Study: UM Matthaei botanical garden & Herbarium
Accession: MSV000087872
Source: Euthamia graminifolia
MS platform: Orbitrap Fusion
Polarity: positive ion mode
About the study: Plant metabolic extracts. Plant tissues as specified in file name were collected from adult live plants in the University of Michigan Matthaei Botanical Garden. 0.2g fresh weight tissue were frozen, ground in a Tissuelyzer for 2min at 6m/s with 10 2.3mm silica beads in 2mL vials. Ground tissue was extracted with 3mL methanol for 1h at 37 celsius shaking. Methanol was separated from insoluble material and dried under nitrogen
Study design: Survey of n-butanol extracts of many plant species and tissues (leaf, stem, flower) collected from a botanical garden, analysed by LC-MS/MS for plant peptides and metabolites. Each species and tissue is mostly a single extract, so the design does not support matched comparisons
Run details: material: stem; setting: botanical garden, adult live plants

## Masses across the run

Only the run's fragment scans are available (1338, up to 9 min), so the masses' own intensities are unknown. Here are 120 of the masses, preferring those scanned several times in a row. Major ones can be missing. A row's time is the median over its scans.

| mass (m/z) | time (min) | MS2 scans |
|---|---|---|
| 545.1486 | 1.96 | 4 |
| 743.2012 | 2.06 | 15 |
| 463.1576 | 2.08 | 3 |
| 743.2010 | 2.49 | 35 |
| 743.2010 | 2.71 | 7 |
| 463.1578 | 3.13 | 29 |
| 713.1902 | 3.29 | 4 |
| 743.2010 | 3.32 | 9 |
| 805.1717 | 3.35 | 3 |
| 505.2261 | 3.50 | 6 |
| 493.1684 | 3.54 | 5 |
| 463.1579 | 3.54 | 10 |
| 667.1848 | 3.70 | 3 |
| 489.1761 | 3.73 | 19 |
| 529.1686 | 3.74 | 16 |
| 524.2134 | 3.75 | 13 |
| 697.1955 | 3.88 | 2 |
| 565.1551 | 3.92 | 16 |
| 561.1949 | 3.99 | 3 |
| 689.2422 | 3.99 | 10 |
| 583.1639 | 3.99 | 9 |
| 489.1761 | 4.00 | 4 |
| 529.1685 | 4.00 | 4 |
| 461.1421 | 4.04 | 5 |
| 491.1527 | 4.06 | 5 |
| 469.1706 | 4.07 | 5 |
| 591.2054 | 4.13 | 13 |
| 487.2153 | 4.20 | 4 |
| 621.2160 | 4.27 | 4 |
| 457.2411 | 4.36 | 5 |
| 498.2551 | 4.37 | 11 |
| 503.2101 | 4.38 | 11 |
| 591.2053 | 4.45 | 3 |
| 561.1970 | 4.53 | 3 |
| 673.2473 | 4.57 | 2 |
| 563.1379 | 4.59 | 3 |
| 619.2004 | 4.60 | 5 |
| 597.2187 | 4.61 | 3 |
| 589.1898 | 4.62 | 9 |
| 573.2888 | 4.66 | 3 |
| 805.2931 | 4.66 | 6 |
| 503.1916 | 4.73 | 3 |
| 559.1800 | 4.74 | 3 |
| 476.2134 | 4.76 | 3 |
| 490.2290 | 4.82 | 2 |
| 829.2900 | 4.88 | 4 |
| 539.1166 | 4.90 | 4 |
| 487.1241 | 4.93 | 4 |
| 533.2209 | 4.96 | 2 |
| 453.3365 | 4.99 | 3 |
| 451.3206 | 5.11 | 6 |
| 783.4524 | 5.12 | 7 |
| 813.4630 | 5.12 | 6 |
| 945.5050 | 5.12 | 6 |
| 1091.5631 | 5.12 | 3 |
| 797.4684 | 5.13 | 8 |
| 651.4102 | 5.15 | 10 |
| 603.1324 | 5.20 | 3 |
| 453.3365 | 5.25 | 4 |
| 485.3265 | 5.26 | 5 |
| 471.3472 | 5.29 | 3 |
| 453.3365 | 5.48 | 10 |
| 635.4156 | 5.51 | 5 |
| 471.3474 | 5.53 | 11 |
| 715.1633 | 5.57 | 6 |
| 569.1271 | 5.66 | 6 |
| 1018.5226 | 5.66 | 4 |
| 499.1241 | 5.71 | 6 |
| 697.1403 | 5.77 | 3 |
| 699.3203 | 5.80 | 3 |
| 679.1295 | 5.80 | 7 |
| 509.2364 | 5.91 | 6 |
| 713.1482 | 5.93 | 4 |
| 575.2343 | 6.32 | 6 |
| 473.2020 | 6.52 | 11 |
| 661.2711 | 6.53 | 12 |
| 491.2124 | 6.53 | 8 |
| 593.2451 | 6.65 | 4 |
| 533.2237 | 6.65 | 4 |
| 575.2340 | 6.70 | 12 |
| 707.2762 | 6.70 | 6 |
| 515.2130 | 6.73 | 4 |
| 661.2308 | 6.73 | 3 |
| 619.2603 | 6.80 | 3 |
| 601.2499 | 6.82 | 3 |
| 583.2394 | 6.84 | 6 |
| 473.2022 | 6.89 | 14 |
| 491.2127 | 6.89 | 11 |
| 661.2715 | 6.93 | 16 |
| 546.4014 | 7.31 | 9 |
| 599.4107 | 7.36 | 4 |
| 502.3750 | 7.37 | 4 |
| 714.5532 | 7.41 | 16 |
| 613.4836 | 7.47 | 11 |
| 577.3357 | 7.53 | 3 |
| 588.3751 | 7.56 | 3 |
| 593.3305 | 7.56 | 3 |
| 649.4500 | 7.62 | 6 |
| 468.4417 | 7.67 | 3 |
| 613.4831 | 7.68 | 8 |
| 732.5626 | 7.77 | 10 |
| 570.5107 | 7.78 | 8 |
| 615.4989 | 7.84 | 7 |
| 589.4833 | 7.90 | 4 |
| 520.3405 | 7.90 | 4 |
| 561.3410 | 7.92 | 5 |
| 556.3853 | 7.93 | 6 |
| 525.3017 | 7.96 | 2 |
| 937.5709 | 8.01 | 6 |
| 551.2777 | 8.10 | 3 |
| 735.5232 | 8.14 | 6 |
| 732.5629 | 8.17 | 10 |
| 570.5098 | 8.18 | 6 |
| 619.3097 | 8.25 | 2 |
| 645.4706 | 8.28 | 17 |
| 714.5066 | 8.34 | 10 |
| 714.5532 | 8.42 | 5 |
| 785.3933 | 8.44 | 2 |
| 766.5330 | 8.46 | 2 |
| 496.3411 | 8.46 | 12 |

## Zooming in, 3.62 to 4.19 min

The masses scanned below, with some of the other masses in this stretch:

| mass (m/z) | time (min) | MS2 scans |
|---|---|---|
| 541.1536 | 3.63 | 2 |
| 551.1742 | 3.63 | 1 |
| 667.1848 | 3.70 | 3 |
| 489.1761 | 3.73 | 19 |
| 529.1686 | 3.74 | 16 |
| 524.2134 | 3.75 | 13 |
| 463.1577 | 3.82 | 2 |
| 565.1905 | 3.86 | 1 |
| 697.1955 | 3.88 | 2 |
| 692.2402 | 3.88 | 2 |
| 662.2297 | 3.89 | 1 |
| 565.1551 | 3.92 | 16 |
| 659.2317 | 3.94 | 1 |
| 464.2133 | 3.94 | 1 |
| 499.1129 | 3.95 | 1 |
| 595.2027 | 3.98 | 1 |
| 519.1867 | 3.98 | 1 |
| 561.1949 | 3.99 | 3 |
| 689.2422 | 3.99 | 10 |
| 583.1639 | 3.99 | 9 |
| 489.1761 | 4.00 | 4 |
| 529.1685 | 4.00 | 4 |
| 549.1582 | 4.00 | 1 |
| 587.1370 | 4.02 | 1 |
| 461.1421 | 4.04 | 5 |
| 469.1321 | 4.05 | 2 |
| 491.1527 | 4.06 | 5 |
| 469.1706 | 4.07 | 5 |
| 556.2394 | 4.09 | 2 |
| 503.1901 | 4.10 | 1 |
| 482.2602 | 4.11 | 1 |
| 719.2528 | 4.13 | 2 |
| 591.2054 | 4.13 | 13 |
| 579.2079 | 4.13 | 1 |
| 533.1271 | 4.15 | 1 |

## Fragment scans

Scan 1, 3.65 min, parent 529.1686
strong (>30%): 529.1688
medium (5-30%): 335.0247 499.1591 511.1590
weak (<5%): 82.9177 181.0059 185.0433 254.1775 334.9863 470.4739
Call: C25H30NaO11+; most likely C25H30O11 as [M+Na]+. No structure assigned. Class: 2-arylbenzofuran flavonoids.
Assigned peaks:
185.0433 = C6H10NaO5+
499.1591 = C24H28NaO10+ loss of CH2O
511.1590 = C25H28NaO10+ loss of H2O
529.1688 = precursor

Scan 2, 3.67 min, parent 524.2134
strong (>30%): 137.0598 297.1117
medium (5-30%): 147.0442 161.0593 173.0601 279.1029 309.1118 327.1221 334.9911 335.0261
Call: Elutes with scan 1, and together they fit one molecule, C25H30O11, as [M+Na]+ there and [M+NH4]+ here. The ion is then C25H34NO11+.
Candidates for C25H30O11 [M+NH4]+, with the chance of each:
COc1cc(C2Oc3c(OC4OC(CO)C(O)C(O)C4O)cc(C=CCO)cc3C2CO)ccc1O (0.06)
COc1cc(C2Oc3cc(C=CCO)ccc3OC2CO)ccc1OC1OC(CO)C(O)C(O)C1O (in silico) (0.04)
something else (0.90)
Assigned peaks:
137.0598 = C8H9O2+
147.0442 = C9H7O2+
161.0593 = C10H9O2+
173.0601 = C11H9O2+
279.1029 = C18H15O3+
297.1117 = C18H17O4+

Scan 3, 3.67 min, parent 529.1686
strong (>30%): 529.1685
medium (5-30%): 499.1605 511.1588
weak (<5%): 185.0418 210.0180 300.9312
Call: C25H30NaO11+; most likely C25H30O11 as [M+Na]+. No structure assigned.
Assigned peaks:
185.0418 = C6H10NaO5+
511.1588 = C25H28NaO10+ loss of H2O
529.1685 = precursor

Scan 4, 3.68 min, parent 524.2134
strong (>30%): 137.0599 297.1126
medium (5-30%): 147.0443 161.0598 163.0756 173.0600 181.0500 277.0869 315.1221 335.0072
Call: Comes out with scan 1, and together they fit one molecule, C25H30O11, as [M+Na]+ there and [M+NH4]+ here. So this ion is probably C25H34NO11+.
Candidates for C25H30O11 [M+NH4]+, with the chance of each:
COc1cc(C2Oc3c(OC4OC(CO)C(O)C(O)C4O)cc(C=CCO)cc3C2CO)ccc1O (0.06)
COc1cc(C2Oc3cc(C=CCO)ccc3OC2CO)ccc1OC1OC(CO)C(O)C(O)C1O (in silico) (0.04)
something else (0.90)
Assigned peaks:
137.0599 = C8H9O2+
147.0443 = C9H7O2+
161.0598 = C10H9O2+
163.0756 = C10H11O2+
173.0600 = C11H9O2+
181.0500 = C9H9O4+
277.0869 = C18H13O3+
297.1126 = C18H17O4+

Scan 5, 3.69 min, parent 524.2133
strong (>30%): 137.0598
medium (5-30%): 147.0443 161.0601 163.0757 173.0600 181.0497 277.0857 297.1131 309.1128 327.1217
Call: Elutes with scan 1, and the two masses fit one molecule, C25H30O11, as [M+Na]+ there and [M+NH4]+ here. The ion is then C25H34NO11+.
Candidates for C25H30O11 [M+NH4]+, with the chance of each:
COc1cc(C2Oc3c(OC4OC(CO)C(O)C(O)C4O)cc(C=CCO)cc3C2CO)ccc1O (0.06)
COc1cc(C2Oc3cc(C=CCO)ccc3OC2CO)ccc1OC1OC(CO)C(O)C(O)C1O (in silico) (0.04)
something else (0.90)
Assigned peaks:
137.0598 = C8H9O2+
147.0443 = C9H7O2+
161.0601 = C10H9O2+
163.0757 = C10H11O2+
173.0600 = C11H9O2+
181.0497 = C9H9O4+
277.0857 = C18H13O3+
297.1131 = C18H17O4+

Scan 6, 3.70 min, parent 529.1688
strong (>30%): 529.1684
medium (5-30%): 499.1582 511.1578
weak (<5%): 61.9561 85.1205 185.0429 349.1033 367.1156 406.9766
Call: C25H30NaO11+; most likely C25H30O11 as [M+Na]+. No structure assigned.
Assigned peaks:
185.0429 = C6H10NaO5+
367.1156 = C19H20NaO6+ loss of C6H10O5
499.1582 = C24H28NaO10+ loss of CH2O
511.1578 = C25H28NaO10+ loss of H2O
529.1684 = precursor

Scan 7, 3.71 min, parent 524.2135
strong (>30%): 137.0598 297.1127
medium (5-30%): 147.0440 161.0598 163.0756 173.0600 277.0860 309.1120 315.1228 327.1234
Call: Elutes with scan 1, and together they fit one molecule, C25H30O11, as [M+Na]+ there and [M+NH4]+ here. The ion is then C25H34NO11+.
Candidates for C25H30O11 [M+NH4]+, with the chance of each:
COc1cc(C2Oc3c(OC4OC(CO)C(O)C(O)C4O)cc(C=CCO)cc3C2CO)ccc1O (0.06)
COc1cc(C2Oc3cc(C=CCO)ccc3OC2CO)ccc1OC1OC(CO)C(O)C(O)C1O (in silico) (0.04)
something else (0.90)
Assigned peaks:
137.0598 = C8H9O2+
147.0440 = C9H7O2+
161.0598 = C10H9O2+
163.0756 = C10H11O2+
173.0600 = C11H9O2+
277.0860 = C18H13O3+
297.1127 = C18H17O4+
315.1228 = C18H19O5+
327.1234 = C19H19O5+ loss of C6H15NO6

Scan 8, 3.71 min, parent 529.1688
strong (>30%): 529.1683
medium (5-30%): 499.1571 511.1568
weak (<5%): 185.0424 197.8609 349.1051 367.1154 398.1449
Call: C25H30NaO11+; most likely C25H30O11 as [M+Na]+. No structure assigned.
Assigned peaks:
185.0424 = C6H10NaO5+
349.1051 = C19H18NaO5+ loss of C6H12O6
367.1154 = C19H20NaO6+ loss of C6H10O5
499.1571 = C24H28NaO10+ loss of CH2O
511.1568 = C25H28NaO10+ loss of H2O
529.1683 = precursor

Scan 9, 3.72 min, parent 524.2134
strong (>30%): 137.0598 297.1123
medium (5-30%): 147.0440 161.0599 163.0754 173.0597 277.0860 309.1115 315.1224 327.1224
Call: Appears at about the same time as scan 1, and the two masses fit one molecule, C25H30O11, as [M+Na]+ there and [M+NH4]+ here. So this ion is probably C25H34NO11+.
Candidates for C25H30O11 [M+NH4]+, with the chance of each:
COc1cc(C2Oc3c(OC4OC(CO)C(O)C(O)C4O)cc(C=CCO)cc3C2CO)ccc1O (0.06)
COc1cc(C2Oc3cc(C=CCO)ccc3OC2CO)ccc1OC1OC(CO)C(O)C(O)C1O (in silico) (0.04)
something else (0.90)
Assigned peaks:
137.0598 = C8H9O2+
147.0440 = C9H7O2+
161.0599 = C10H9O2+
163.0754 = C10H11O2+
173.0597 = C11H9O2+
277.0860 = C18H13O3+
297.1123 = C18H17O4+
315.1224 = C18H19O5+
327.1224 = C19H19O5+ loss of C6H15NO6

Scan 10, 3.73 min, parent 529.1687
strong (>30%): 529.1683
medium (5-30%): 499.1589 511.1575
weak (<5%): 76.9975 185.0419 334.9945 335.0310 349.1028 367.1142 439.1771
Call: C25H30NaO11+; most likely C25H30O11 as [M+Na]+. No structure assigned.
Assigned peaks:
185.0419 = C6H10NaO5+
499.1589 = C24H28NaO10+ loss of CH2O
511.1575 = C25H28NaO10+ loss of H2O
529.1683 = precursor

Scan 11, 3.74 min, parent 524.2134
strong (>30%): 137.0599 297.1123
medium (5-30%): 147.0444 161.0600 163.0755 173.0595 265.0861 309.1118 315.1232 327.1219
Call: Elutes with scan 1, and together they fit one molecule, C25H30O11, as [M+Na]+ there and [M+NH4]+ here. The ion is then C25H34NO11+.
Candidates for C25H30O11 [M+NH4]+, with the chance of each:
COc1cc(C2Oc3c(OC4OC(CO)C(O)C(O)C4O)cc(C=CCO)cc3C2CO)ccc1O (0.06)
COc1cc(C2Oc3cc(C=CCO)ccc3OC2CO)ccc1OC1OC(CO)C(O)C(O)C1O (in silico) (0.04)
something else (0.90)
Assigned peaks:
137.0599 = C8H9O2+
147.0444 = C9H7O2+
161.0600 = C10H9O2+
163.0755 = C10H11O2+
173.0595 = C11H9O2+
265.0861 = C17H13O3+
297.1123 = C18H17O4+
315.1232 = C18H19O5+

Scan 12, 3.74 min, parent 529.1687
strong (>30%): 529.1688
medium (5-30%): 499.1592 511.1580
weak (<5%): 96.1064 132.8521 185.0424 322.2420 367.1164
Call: C25H30NaO11+; most likely C25H30O11 as [M+Na]+. No structure assigned.
Assigned peaks:
185.0424 = C6H10NaO5+
367.1164 = C19H20NaO6+ loss of C6H10O5
499.1592 = C24H28NaO10+ loss of CH2O
511.1580 = C25H28NaO10+ loss of H2O
529.1688 = precursor

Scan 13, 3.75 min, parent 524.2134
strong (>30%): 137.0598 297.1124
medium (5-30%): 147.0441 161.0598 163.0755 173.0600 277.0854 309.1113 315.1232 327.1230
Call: Elutes with scan 1, and together they fit one molecule, C25H30O11, as [M+Na]+ there and [M+NH4]+ here. That would make the ion C25H34NO11+.
Candidates for C25H30O11 [M+NH4]+, with the chance of each:
COc1cc(C2Oc3c(OC4OC(CO)C(O)C(O)C4O)cc(C=CCO)cc3C2CO)ccc1O (0.06)
COc1cc(C2Oc3cc(C=CCO)ccc3OC2CO)ccc1OC1OC(CO)C(O)C(O)C1O (in silico) (0.04)
something else (0.90)
Assigned peaks:
137.0598 = C8H9O2+
147.0441 = C9H7O2+
161.0598 = C10H9O2+
163.0755 = C10H11O2+
173.0600 = C11H9O2+
297.1124 = C18H17O4+
315.1232 = C18H19O5+
327.1230 = C19H19O5+ loss of C6H15NO6

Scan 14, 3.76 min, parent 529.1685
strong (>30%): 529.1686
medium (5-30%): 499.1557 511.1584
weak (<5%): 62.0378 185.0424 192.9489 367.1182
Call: C25H30NaO11+; most likely C25H30O11 as [M+Na]+. No structure assigned.
Assigned peaks:
185.0424 = C6H10NaO5+
367.1182 = C21H19O6+
511.1584 = C25H28NaO10+ loss of H2O
529.1686 = precursor

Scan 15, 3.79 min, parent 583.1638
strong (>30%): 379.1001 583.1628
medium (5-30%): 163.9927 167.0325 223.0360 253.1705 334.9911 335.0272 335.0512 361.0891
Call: Tentative composition C24H32NaO15+.
Candidates for C24H32O15 [M+Na]+, with the chance of each:
COc1cc(C=CC(=O)OC2C(O)C(CO)OC2(COC(C)=O)OC2OC(CO)C(O)C(O)C2O)ccc1O (0.13)
COc1cc(C=CC(=O)OC2C(O)C(CO)OC2(CO)OC2OC(COC(C)=O)C(O)C(O)C2O)ccc1O (0.08)
COc1cc(C=CC(=O)OCC2OC(CO)(OC3OC(COC(C)=O)C(O)C(O)C3O)C(O)C2O)ccc1O (0.04)
something else (0.75)
Assigned peaks:
167.0325 = C6H8NaO4+
223.0360 = C12H8NaO3+
361.0891 = C16H18NaO8+
379.1001 = C16H20NaO9+
583.1628 = precursor

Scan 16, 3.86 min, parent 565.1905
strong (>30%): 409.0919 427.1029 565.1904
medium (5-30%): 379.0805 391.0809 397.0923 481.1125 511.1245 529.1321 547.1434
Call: Tentative composition C25H34NaO13+. This scan alone may not settle the call.

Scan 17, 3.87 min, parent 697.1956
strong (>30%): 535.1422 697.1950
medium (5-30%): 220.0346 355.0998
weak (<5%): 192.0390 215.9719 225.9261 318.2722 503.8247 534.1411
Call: C29H38NaO18+; most likely C29H38O18 as [M+Na]+. No structure assigned. Class: Tannins.
Assigned peaks:
192.0390 = C8H9NaO4+•
220.0346 = C9H9NaO5+•
355.0998 = C14H20NaO9+
535.1422 = C23H28NaO13+ loss of C6H10O5
697.1950 = precursor

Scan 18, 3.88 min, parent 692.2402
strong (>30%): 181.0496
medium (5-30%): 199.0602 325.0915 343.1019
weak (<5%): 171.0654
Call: Appears at about the same time as scan 17, and together they fit one molecule, C29H38O18, as [M+Na]+ there and [M+NH4]+ here. The ion is then C29H42NO18+.
Assigned peaks:
181.0496 = C9H9O4+
199.0602 = C9H11O5+
325.0915 = C15H17O8+
343.1019 = C15H19O9+

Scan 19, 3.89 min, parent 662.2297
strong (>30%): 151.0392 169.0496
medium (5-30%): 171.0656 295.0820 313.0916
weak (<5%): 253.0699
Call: C28H40NO17+; most likely C28H36O17 as [M+NH4]+. No structure assigned. Class: Tannins.
Assigned peaks:
151.0392 = C8H7O3+
169.0496 = C8H9O4+
171.0656 = C8H11O4+
295.0820 = C14H15O7+
313.0916 = C14H17O8+

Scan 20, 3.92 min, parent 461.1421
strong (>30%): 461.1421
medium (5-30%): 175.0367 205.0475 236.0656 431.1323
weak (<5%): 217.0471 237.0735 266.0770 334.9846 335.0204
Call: C21H26NaO10+; most likely C21H26O10 as [M+Na]+. No structure assigned.
Assigned peaks:
175.0367 = C8H8NaO3+
205.0475 = C9H10NaO4+
217.0471 = C10H10NaO4+
236.0656 = C10H13NaO5+•
237.0735 = C10H14NaO5+
266.0770 = C11H15NaO6+•
431.1323 = C20H24NaO9+ loss of CH2O
461.1421 = precursor

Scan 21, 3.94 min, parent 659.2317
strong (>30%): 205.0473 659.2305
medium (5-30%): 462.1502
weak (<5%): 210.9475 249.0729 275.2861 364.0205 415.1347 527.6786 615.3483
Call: Tentative composition C31H40NaO14+. This scan alone may not settle the call.
Assigned peaks:
205.0473 = C9H10NaO4+
249.0729 = C11H14NaO5+
462.1502 = C21H27NaO10+•
659.2305 = precursor

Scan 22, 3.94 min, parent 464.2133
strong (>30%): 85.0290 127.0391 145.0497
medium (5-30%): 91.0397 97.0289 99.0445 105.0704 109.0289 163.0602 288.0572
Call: C20H34NO11+; most likely C20H30O11 as [M+NH4]+. No structure assigned. Class: Organooxygen compounds.
Candidates for C20H30O11 [M+NH4]+, with the chance of each:
OCC1OC(OCC2OC(OCCc3ccccc3)C(O)C(O)C2O)C(O)C(O)C1O (0.13)
Phenethyl sophoroside, OCC1OC(OC2C(OCCc3ccccc3)OC(CO)C(O)C2O)C(O)C(O)C1O (0.07)
something else (0.80)
Assigned peaks:
85.0290 = C4H5O2+
91.0397 = C3H7O3+
97.0289 = C5H5O2+
99.0445 = C5H7O2+
105.0704 = C8H9+
109.0289 = C6H5O2+
127.0391 = C6H7O3+
145.0497 = C6H9O4+
163.0602 = C6H11O5+
288.0572 = C7H14NO11+ loss of C13H20

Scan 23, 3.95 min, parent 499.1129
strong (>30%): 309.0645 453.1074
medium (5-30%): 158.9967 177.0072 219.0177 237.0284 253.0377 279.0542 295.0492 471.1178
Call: Losses from the precursor: CO to 471.1178, CH2O2 to 453.1074. No formula scored well. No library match.

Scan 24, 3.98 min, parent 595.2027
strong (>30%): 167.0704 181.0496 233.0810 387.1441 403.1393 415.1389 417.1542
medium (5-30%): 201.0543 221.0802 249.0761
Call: The ion is C28H35O14+. Class: Lignan glycosides.
Assigned peaks:
167.0704 = C9H11O3+
181.0496 = C9H9O4+
201.0543 = C12H9O3+
233.0810 = C13H13O4+
249.0761 = C13H13O5+
387.1441 = C21H23O7+
403.1393 = C21H23O8+ loss of C7H12O6
415.1389 = C22H23O8+ loss of C6H12O6
417.1542 = C22H25O8+ loss of C6H10O6

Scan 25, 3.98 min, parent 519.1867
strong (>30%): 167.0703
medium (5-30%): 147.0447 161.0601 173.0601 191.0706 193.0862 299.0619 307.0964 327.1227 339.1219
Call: Tentative composition C26H31O11+.
Assigned peaks:
147.0447 = C9H7O2+
161.0601 = C10H9O2+
167.0703 = C9H11O3+
173.0601 = C11H9O2+
191.0706 = C11H11O3+
193.0862 = C11H13O3+
299.0619 = C9H15O11+
307.0964 = C19H15O4+
327.1227 = C19H19O5+ loss of C7H12O6

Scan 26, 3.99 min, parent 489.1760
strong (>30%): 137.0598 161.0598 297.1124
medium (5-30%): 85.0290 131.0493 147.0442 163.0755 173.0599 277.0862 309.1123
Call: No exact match. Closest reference: Dehydrodiconiferyl alcohol 4-O-beta-D-glucopyranoside, COc1cc(C2Oc3c(OC)cc(C=CCO)cc3C2CO)ccc1OC1OC(CO)C(O)C(O)C1O ([M+H-H2O]+ 503.1912), shifted by -14.0157 (-CH2). Ion formula C25H29O10+. The formula is firmer than the structure.
Assigned peaks:
85.0290 = C4H5O2+
131.0493 = C9H7O+
137.0598 = C8H9O2+
147.0442 = C9H7O2+
161.0598 = C10H9O2+
173.0599 = C11H9O2+
277.0862 = C18H13O3+
297.1124 = C18H17O4+ loss of C7H12O6
309.1123 = C19H17O4+ loss of C6H12O6

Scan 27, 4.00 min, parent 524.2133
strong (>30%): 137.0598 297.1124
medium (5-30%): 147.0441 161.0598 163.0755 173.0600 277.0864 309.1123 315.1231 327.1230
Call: This mass peaks at the same time as that of scan 1, and together they fit one molecule, C25H30O11, as [M+Na]+ there and [M+NH4]+ here. That would make the ion C25H34NO11+.
Candidates for C25H30O11 [M+NH4]+, with the chance of each:
COc1cc(C2Oc3c(OC4OC(CO)C(O)C(O)C4O)cc(C=CCO)cc3C2CO)ccc1O (0.06)
COc1cc(C2Oc3cc(C=CCO)ccc3OC2CO)ccc1OC1OC(CO)C(O)C(O)C1O (in silico) (0.04)
something else (0.90)
Assigned peaks:
137.0598 = C8H9O2+
147.0441 = C9H7O2+
161.0598 = C10H9O2+
163.0755 = C10H11O2+
173.0600 = C11H9O2+
277.0864 = C18H13O3+
297.1124 = C18H17O4+
315.1231 = C18H19O5+
327.1230 = C19H19O5+ loss of C6H15NO6

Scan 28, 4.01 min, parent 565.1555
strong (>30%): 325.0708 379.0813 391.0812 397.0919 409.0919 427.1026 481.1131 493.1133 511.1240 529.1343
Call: The ion is C26H29O14+. Class: Flavonoids.
Assigned peaks:
325.0708 = C18H13O6+
397.0919 = C21H17O8+ loss of C5H12O6
427.1026 = C22H19O9+ loss of C4H10O5
481.1131 = C25H21O10+
493.1133 = C26H21O10+
511.1240 = C26H23O11+ loss of 3 H2O
529.1343 = C26H25O12+ loss of 2 H2O

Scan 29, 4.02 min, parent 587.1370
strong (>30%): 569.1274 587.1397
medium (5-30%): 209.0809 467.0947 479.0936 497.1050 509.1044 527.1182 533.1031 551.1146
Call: Tentatively Schaftoside, O=c1cc(-c2ccc(O)cc2)oc2c(C3OCC(O)C(O)C3O)c(O)c(C3OC(CO)C(O)C(O)C3O)c(O)c12 (C26H28O14, [M+Na]+). Class: Flavonoids.
Candidates for C26H28O14 [M+Na]+, with the chance of each:
Schaftoside, O=c1cc(-c2ccc(O)cc2)oc2c(C3OCC(O)C(O)C3O)c(O)c(C3OC(CO)C(O)C(O)C3O)c(O)c12 (0.60)
Isoschaftoside, O=c1cc(-c2ccc(O)cc2)oc2c(C3OC(CO)C(O)C(O)C3O)c(O)c(C3OCC(O)C(O)C3O)c(O)c12 (0.11)
COc1ccc(-c2cc(=O)c3c(O)c(C4OCC(O)C(O)C4O)c(O)c(C4OCC(O)C(O)C4O)c3o2)cc1O (0.03)
something else (0.26)
Assigned peaks:
209.0809 = C11H13O4+
467.0947 = C22H20NaO10+ loss of C4H8O4
497.1050 = C23H22NaO11+ loss of C3H6O3
569.1274 = C26H26NaO13+ loss of H2O
587.1397 = precursor

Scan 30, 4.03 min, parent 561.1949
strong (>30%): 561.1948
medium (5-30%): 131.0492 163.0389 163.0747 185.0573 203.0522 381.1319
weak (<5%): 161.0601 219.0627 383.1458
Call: C26H34NaO12+; most likely C26H34O12 as [M+Na]+. No structure assigned.
Candidates for C26H34O12 [M+Na]+, with the chance of each:
COc1ccc(C(OC2OC(CO)C(O)C(O)C2O)C(CO)Oc2ccc(C=CCO)cc2OC)cc1O (0.09)
COc1cc(C(OC2OC(CO)C(O)C(O)C2O)C(CO)Oc2ccc(C=CCO)cc2OC)ccc1O (0.08)
something else (0.83)
Assigned peaks:
131.0492 = C9H7O+
161.0601 = C10H9O2+
163.0389 = C9H7O3+
163.0747 = C10H11O2+
185.0573 = C10H10NaO2+
203.0522 = C6H12NaO6+
219.0627 = C10H12NaO4+
381.1319 = C20H22NaO6+ loss of C6H12O6
561.1948 = precursor

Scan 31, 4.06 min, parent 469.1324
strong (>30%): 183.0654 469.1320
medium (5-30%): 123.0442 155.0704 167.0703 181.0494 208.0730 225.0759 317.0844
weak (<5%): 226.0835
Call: C19H26NaO12+; most likely C19H26O12 as [M+Na]+. No structure assigned.
Assigned peaks:
123.0442 = C7H7O2+
155.0704 = C8H11O3+
167.0703 = C9H11O3+
181.0494 = C9H9O4+
183.0654 = C9H11O4+
225.0759 = C11H13O5+
317.0844 = C11H18NaO9+ loss of C8H8O3
469.1320 = precursor

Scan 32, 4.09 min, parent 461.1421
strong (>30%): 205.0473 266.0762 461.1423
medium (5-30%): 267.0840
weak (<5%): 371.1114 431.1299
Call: The ion is C21H26NaO10+. Possibly formed in the source.
Assigned peaks:
205.0473 = C9H10NaO4+
266.0762 = C11H15NaO6+•
267.0840 = C11H16NaO6+ loss of C10H10O4
461.1423 = precursor

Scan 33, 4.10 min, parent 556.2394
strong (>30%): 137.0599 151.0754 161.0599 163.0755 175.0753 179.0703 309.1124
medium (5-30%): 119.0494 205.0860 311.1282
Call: [M+NH4]+ of C26H34O12; a weak lead is COc1cc(C(OC2OC(CO)C(O)C(O)C2O)C(CO)Oc2ccc(C=CCO)cc2OC)ccc1O or something close to it.
Assigned peaks:
119.0494 = C8H7O+
137.0599 = C8H9O2+
151.0754 = C9H11O2+
161.0599 = C10H9O2+
163.0755 = C10H11O2+
175.0753 = C11H11O2+
179.0703 = C10H11O3+
205.0860 = C12H13O3+

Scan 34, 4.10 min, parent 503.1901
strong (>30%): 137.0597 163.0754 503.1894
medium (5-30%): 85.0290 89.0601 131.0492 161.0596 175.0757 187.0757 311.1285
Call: Comes out with scan 33, and together they fit one molecule, C26H34O12, as [M+NH4]+ there and [M+H-2H2O]+ here. That would make the ion C26H31O10+.
Assigned peaks:
85.0290 = C4H5O2+
89.0601 = C4H9O2+
131.0492 = C9H7O+
137.0597 = C8H9O2+
161.0596 = C10H9O2+
163.0754 = C10H11O2+
175.0757 = C11H11O2+
187.0757 = C12H11O2+
311.1285 = C19H19O4+ loss of C7H12O6
503.1894 = precursor

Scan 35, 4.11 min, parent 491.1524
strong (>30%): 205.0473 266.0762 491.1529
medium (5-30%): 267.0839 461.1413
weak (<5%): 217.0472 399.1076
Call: C22H28NaO11+; most likely C22H28O11 as [M+Na]+. No structure assigned.
Candidates for C22H28O11 [M+Na]+, with the chance of each:
COc1cc(C(=O)C(CO)Oc2c(OC)cc(C(O)C(O)CO)cc2OC)cc(OC)c1O (in silico) (0.19)
something else (0.81)
Assigned peaks:
205.0473 = C9H10NaO4+
266.0762 = C11H15NaO6+•
267.0839 = C11H16NaO6+
461.1413 = C21H26NaO10+ loss of CH2O
491.1529 = precursor

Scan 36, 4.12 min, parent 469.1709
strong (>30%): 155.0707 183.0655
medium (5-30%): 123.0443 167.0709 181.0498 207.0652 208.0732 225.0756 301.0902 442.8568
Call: Appears at about the same time as scan 35, and together they fit one molecule, C22H28O11, as [M+Na]+ there and [M+H]+ here. The ion is then C22H29O11+.
Candidates for C22H28O11 [M+H]+, with the chance of each:
COc1cc(C(=O)C(CO)Oc2c(OC)cc(C(O)C(O)CO)cc2OC)cc(OC)c1O (in silico) (0.13)
something else (0.87)
Assigned peaks:
123.0443 = C7H7O2+
155.0707 = C8H11O3+
167.0709 = C9H11O3+
181.0498 = C9H9O4+
183.0655 = C9H11O4+
207.0652 = C11H11O4+
225.0756 = C11H13O5+

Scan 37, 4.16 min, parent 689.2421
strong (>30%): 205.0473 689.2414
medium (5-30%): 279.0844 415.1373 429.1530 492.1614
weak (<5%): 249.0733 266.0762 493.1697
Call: C32H42NaO15+; most likely C32H42O15 as [M+Na]+. No structure assigned.
Candidates for C32H42O15 [M+Na]+, with the chance of each:
COc1cc(C(O)C(CO)Oc2c(OC)cc(C(O)C(CO)Oc3c(OC)cc(C(O)C(O)CO)cc3OC)cc2OC)ccc1O (in silico) (0.13)
something else (0.87)
Assigned peaks:
205.0473 = C9H10NaO4+
279.0844 = C12H16NaO6+
415.1373 = C20H24NaO8+
429.1530 = C21H26NaO8+
492.1614 = C22H29NaO11+•
689.2414 = precursor

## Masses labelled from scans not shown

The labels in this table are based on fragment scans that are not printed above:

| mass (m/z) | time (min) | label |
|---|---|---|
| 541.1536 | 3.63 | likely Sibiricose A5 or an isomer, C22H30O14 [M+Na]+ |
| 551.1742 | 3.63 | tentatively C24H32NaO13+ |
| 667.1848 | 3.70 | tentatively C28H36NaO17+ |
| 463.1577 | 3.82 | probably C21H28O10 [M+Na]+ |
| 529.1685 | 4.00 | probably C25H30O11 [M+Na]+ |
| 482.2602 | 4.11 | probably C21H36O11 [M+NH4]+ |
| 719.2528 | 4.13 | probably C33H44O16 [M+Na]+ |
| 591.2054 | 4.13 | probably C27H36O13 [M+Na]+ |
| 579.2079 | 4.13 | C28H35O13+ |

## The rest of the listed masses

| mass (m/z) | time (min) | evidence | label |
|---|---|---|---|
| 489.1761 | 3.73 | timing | probably [M+H-H2O]+ of the molecule that gives 524.2134 (C25H30O11) |
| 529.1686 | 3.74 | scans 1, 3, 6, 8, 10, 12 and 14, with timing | probably [M+Na]+ of the molecule that gives 524.2134 (C25H30O11) |
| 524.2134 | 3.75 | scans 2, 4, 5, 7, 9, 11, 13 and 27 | probably C25H30O11 [M+NH4]+ |
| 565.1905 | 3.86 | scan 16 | tentatively C25H34NaO13+ |
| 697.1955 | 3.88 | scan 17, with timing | probably [M+Na]+ of the molecule that gives 692.2402 (C29H38O18) |
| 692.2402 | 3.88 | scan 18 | probably C29H38O18 [M+NH4]+ |
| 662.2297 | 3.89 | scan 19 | probably C28H36O17 [M+NH4]+ |
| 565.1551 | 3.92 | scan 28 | C26H29O14+ |
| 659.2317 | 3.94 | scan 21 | tentatively C31H40NaO14+ |
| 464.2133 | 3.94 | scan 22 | probably C20H30O11 [M+NH4]+ |
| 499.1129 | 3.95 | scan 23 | unassigned |
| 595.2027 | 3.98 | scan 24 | C28H35O14+ |
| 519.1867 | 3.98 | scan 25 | tentatively C26H31O11+ |
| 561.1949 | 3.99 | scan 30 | probably C26H34O12 [M+Na]+ |
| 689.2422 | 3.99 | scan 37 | probably C32H42O15 [M+Na]+ |
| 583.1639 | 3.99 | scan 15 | tentatively C24H32NaO15+ |
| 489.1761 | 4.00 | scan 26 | C25H29O10+ |
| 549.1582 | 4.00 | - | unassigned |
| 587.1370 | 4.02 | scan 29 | tentatively Schaftoside, C26H28O14 [M+Na]+ |
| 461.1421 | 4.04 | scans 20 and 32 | probably C21H26O10 [M+Na]+ |
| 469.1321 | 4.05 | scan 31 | probably C19H26O12 [M+Na]+ |
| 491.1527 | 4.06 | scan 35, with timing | probably [M+Na]+ of the molecule that gives 469.1706 (C22H28O11) |
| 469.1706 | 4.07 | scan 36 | probably C22H28O11 [M+H]+ |
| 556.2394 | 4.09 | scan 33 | tentatively COc1cc(C(OC2OC(CO)C(O)C(O)C2O)C(CO)Oc2ccc(C=CCO)cc2OC)ccc1O or an isomer, C26H34O12 [M+NH4]+ |
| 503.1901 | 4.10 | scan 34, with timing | probably [M+H-2H2O]+ of the molecule that gives 556.2394 (C26H34O12) |
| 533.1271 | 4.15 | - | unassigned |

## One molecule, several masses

- At 3.75 min, 3 masses probably come from one molecule, C25H30O11: 524.2134 [M+NH4]+, 529.1686 [M+Na]+ and 489.1761 [M+H-H2O]+.
- At 3.88 min, 2 masses probably come from one molecule, C29H38O18: 692.2402 [M+NH4]+ and 697.1955 [M+Na]+.
- At 4.07 min, 2 masses probably come from one molecule, C22H28O11: 469.1706 [M+H]+ and 491.1527 [M+Na]+.
- At 4.09 min, 2 masses probably come from one molecule, tentatively COc1cc(C(OC2OC(CO)C(O)C(O)C2O)C(CO)Oc2ccc(C=CCO)cc2OC)ccc1O or an isomer (C26H34O12): 556.2394 [M+NH4]+ and 503.1901 [M+H-2H2O]+.